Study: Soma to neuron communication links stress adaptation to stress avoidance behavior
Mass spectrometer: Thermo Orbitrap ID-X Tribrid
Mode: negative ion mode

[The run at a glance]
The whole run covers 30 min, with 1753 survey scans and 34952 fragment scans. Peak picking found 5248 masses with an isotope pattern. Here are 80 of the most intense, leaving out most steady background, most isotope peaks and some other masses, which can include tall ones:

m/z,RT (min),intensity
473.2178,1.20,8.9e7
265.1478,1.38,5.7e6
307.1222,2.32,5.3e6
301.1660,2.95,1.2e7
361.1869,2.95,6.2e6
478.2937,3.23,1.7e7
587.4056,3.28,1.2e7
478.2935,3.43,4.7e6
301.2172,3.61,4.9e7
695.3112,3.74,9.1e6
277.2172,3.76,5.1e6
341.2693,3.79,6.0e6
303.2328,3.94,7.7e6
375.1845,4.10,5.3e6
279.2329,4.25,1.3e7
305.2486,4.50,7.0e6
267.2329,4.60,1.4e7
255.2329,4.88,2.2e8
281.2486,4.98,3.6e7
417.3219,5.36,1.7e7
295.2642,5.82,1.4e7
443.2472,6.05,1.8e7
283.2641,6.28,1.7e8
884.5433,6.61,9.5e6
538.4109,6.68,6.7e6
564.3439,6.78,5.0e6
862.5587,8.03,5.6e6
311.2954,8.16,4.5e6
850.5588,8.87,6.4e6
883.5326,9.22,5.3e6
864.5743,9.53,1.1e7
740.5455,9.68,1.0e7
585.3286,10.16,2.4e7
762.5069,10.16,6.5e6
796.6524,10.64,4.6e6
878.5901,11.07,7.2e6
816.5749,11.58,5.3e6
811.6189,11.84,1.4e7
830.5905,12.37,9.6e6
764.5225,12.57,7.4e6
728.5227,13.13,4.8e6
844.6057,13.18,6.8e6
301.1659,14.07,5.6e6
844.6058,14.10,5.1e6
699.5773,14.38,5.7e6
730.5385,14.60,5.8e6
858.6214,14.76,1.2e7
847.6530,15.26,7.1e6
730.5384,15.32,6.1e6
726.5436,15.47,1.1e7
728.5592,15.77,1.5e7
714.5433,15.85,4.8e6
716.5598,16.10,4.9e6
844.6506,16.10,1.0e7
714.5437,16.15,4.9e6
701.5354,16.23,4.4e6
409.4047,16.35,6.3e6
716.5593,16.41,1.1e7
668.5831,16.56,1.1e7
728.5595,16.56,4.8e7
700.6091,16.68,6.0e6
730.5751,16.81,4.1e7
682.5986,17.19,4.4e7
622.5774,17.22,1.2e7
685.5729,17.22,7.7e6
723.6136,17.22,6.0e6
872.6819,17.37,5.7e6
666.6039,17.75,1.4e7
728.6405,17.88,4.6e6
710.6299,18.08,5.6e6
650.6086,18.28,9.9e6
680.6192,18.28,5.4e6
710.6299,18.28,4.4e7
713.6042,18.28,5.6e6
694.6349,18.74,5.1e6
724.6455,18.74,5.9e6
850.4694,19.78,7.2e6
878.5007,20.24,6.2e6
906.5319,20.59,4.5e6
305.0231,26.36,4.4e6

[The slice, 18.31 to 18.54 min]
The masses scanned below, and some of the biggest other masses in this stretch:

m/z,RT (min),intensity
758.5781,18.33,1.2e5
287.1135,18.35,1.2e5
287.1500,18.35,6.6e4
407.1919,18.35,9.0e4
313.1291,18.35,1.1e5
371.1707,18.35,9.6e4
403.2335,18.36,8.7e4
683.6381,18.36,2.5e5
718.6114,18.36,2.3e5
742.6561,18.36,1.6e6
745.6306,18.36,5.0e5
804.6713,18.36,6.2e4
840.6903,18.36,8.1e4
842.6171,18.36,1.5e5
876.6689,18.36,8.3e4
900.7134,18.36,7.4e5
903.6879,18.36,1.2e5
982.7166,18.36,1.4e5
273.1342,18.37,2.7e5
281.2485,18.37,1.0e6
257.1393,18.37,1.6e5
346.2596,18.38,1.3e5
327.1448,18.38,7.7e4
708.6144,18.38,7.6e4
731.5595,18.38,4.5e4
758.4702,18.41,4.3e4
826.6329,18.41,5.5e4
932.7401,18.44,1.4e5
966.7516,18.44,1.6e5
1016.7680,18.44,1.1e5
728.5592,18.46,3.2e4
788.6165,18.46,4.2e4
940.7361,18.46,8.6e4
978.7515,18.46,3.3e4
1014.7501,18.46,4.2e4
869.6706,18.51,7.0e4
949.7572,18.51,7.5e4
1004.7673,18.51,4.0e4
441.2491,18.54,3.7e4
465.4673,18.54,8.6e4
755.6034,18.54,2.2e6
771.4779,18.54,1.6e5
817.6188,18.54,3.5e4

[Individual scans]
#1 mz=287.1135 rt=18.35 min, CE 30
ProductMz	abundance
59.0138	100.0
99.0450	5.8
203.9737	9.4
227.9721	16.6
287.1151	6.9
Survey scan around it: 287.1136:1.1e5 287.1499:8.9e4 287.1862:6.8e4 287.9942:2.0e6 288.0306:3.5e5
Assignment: Tentative composition C13H19O7-. The spectrum may be mixed.
Annotated peaks:
  59.0138 C2H3O2-
  99.0450 C5H7O2-
  287.1151 C13H19O7- (precursor)

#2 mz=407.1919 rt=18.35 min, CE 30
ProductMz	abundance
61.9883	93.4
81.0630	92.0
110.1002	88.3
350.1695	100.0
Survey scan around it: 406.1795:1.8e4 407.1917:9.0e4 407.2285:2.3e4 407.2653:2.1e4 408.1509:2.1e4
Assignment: Tentative composition C18H31O10-. This scan alone may not settle the call. Some main peaks are unassigned, so the spectrum may be mixed.

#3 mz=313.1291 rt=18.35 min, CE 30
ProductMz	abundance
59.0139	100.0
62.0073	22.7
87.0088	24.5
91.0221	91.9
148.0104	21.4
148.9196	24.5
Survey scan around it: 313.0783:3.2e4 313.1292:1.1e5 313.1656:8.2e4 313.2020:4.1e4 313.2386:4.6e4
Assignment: Ion formula C15H21O7-; adduct and structure open. This ion alone may not settle the call. The spectrum may be mixed.

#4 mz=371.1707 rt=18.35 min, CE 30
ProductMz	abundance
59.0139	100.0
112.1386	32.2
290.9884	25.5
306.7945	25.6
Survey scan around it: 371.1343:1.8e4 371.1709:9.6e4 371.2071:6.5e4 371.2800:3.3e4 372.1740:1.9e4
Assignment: Tentative composition C18H27O8-. The spectrum may be mixed.
Annotated peaks:
  59.0139 C2H3O2-

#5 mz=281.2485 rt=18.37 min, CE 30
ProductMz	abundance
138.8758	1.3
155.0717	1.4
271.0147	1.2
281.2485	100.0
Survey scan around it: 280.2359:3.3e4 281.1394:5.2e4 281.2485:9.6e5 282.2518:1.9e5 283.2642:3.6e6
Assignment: Tentative composition C18H33O2-. This scan alone may not settle the call.

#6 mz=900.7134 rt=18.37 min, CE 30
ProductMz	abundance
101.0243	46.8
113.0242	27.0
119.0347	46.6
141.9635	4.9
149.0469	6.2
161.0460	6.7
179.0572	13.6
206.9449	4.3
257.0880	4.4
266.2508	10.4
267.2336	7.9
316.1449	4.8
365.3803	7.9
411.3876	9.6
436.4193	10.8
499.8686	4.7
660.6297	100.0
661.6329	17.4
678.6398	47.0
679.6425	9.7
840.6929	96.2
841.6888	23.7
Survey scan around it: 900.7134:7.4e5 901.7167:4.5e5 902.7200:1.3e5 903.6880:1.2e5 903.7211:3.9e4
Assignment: Ion C51H98NO11-, likely [M+CH3COO]- of C49H95NO9; structure open.
Annotated peaks:
  101.0243 C4H5O3-
  113.0242 C5H5O3-
  119.0347 C4H7O4-
  161.0460 C6H9O5-
  257.0880 C8H17O9-
  267.2336 C17H31O2-
  660.6297 C43H82NO3-
  678.6398 C43H84NO4-
  840.6929 C49H94NO9-

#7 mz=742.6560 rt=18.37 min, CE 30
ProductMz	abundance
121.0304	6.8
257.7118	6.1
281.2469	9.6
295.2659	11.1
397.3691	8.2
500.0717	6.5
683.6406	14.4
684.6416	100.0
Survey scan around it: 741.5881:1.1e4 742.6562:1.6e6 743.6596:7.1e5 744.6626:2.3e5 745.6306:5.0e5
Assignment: Ion formula C44H88NO7-; adduct and structure open. This scan alone may not settle the call. Some main peaks are unassigned, so the spectrum may be mixed.

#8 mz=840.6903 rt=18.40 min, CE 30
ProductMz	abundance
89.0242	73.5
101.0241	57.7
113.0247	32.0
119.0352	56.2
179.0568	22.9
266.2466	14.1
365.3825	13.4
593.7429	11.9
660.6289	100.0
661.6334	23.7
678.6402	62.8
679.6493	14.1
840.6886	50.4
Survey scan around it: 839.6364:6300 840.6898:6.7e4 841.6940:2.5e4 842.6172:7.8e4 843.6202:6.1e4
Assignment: Comes out with scan 6, and the two masses fit one molecule, C49H95NO9, as [M+CH3COO]- there and [M-H]- here. That would make the ion C49H94NO9-.
Annotated peaks:
  89.0242 C3H5O3-
  101.0241 C4H5O3-
  113.0247 C5H5O3-
  119.0352 C4H7O4-
  179.0568 C6H11O6-
  660.6289 C43H82NO3-
  678.6402 C43H84NO4-
  840.6886 C49H94NO9- (precursor)

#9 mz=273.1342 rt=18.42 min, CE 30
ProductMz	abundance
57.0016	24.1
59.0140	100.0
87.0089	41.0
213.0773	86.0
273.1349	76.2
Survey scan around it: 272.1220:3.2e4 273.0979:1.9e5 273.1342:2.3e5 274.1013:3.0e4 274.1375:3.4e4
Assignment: Ion formula C13H21O6-; adduct and structure open.
Annotated peaks:
  59.0140 C2H3O2-
  87.0089 C3H3O3-
  213.0773 C10H13O5-
  273.1349 C13H21O6- (precursor)

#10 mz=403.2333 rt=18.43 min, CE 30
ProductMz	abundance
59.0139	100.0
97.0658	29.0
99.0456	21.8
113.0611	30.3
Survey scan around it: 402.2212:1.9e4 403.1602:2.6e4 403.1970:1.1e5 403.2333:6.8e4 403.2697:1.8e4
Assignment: Ion formula C20H35O8-; adduct and structure open.
Annotated peaks:
  59.0139 C2H3O2-
  97.0658 C6H9O-
  99.0456 C5H7O2-
  113.0611 C6H9O2-

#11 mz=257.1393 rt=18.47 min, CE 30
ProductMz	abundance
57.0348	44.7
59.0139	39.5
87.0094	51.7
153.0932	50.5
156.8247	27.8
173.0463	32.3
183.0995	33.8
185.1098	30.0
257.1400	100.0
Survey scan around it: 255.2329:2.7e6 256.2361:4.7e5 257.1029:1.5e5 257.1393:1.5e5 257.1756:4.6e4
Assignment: Tentative composition C13H21O5-. The spectrum may be mixed.
Annotated peaks:
  57.0348 C3H5O-
  59.0139 C2H3O2-
  87.0094 C3H3O3-
  173.0463 C7H9O5-
  257.1400 C13H21O5- (precursor)
Candidates for C13H22O5 [M-H]-, with the chance of each:
  2-(2,3-dihydroxypropanoyl)-3,7-dimethyloct-6-enoic acid, CC(C)=CCCC(C)C(C(=O)O)C(=O)C(O)CO, p=10%
  other, p=90%

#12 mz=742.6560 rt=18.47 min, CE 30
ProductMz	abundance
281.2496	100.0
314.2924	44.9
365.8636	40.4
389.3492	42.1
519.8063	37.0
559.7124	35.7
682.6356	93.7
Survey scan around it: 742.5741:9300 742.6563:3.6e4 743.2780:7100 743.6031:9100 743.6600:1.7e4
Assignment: Tentative composition C44H88NO7-.

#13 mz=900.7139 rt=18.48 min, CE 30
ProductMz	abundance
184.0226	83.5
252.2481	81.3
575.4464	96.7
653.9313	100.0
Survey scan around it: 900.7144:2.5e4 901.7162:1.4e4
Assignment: Tentative composition C51H98NO11-. This scan alone may not settle the call. Some main peaks are unassigned, so the spectrum may be mixed.

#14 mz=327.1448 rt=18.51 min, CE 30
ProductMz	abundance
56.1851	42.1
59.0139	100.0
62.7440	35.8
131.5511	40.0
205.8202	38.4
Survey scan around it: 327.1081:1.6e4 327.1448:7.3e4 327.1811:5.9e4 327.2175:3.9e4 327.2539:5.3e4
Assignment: Ion formula C16H23O7-; adduct and structure open. This scan alone may not settle the call. The spectrum may be mixed.

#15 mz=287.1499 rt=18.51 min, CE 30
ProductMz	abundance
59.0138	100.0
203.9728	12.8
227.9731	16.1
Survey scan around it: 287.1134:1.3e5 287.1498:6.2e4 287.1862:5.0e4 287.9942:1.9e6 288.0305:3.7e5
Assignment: Tentative composition C14H23O6-. The spectrum may be mixed.
Annotated peaks:
  59.0138 C2H3O2-

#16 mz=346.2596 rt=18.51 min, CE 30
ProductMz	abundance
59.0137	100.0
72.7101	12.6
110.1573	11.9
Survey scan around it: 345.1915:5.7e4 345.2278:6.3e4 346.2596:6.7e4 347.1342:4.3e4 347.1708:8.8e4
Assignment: Ion formula C18H36NO5-; adduct and structure open. This scan alone may not settle the call.
Annotated peaks:
  59.0137 C2H3O2-

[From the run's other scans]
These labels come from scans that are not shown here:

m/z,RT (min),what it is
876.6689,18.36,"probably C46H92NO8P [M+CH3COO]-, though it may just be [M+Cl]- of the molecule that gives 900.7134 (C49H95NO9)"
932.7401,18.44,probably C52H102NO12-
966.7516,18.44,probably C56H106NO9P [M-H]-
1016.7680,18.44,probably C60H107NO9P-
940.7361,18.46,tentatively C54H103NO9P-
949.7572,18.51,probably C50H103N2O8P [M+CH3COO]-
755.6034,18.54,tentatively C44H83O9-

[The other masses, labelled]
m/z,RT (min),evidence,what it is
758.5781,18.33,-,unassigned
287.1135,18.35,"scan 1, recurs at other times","tentatively C13H19O7- (the spectrum may be mixed) (perhaps background, or a peak's tail)"
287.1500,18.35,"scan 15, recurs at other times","tentatively C14H23O6- (the spectrum may be mixed) (perhaps background, or a peak's tail)"
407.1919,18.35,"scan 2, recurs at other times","tentatively C18H31O10- (the spectrum may be mixed) (perhaps background, or a peak's tail)"
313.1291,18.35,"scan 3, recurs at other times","probably C15H21O7- (the spectrum may be mixed) (perhaps background, or a peak's tail)"
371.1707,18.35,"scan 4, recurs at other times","tentatively C18H27O8- (the spectrum may be mixed) (perhaps background, or a peak's tail)"
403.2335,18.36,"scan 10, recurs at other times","C20H35O8- (perhaps background, or a peak's tail)"
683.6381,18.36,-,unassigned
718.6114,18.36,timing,probably [M+Cl]- of the molecule that gives 742.6561 (C42H85NO5)
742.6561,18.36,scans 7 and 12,"probably C44H88NO7- (the spectrum may be mixed), which with 718.6114 and 745.6306 fits [M+CH3COO]- of C42H85NO5"
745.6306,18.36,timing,probably [M+NO3]- of the molecule that gives 742.6561 (C42H85NO5)
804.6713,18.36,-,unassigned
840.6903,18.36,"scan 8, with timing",probably [M-H]- of the molecule that gives 900.7134 (C49H95NO9)
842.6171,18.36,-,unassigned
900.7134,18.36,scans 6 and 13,probably C49H95NO9 [M+CH3COO]-
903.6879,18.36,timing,probably [M+NO3]- of the molecule that gives 900.7134 (C49H95NO9)
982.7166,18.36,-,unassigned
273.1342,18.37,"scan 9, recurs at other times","C13H21O6- (perhaps background, or a peak's tail)"
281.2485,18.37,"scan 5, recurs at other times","tentatively C18H33O2- (perhaps background, or a peak's tail)"
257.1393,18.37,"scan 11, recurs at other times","tentatively C13H21O5- (the spectrum may be mixed) (perhaps background, or a peak's tail)"
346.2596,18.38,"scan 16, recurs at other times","probably C18H36NO5- (perhaps background, or a peak's tail)"
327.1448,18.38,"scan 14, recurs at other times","probably C16H23O7- (the spectrum may be mixed) (perhaps background, or a peak's tail)"
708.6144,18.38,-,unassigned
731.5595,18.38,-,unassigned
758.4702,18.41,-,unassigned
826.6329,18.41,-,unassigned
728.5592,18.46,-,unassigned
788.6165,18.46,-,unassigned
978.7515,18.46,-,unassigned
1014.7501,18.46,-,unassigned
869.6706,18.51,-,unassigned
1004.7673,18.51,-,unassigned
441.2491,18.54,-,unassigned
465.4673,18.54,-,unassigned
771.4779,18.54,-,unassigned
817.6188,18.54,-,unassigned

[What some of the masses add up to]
- At 18.36 min, 3 masses probably come from one molecule, C49H95NO9: 900.7134 [M+CH3COO]-, 840.6903 [M-H]- and 903.6879 [M+NO3]-.
- At 18.36 min, 3 masses probably come from one molecule, C42H85NO5: 742.6561 [M+CH3COO]-, 718.6114 [M+Cl]- and 745.6306 [M+NO3]-.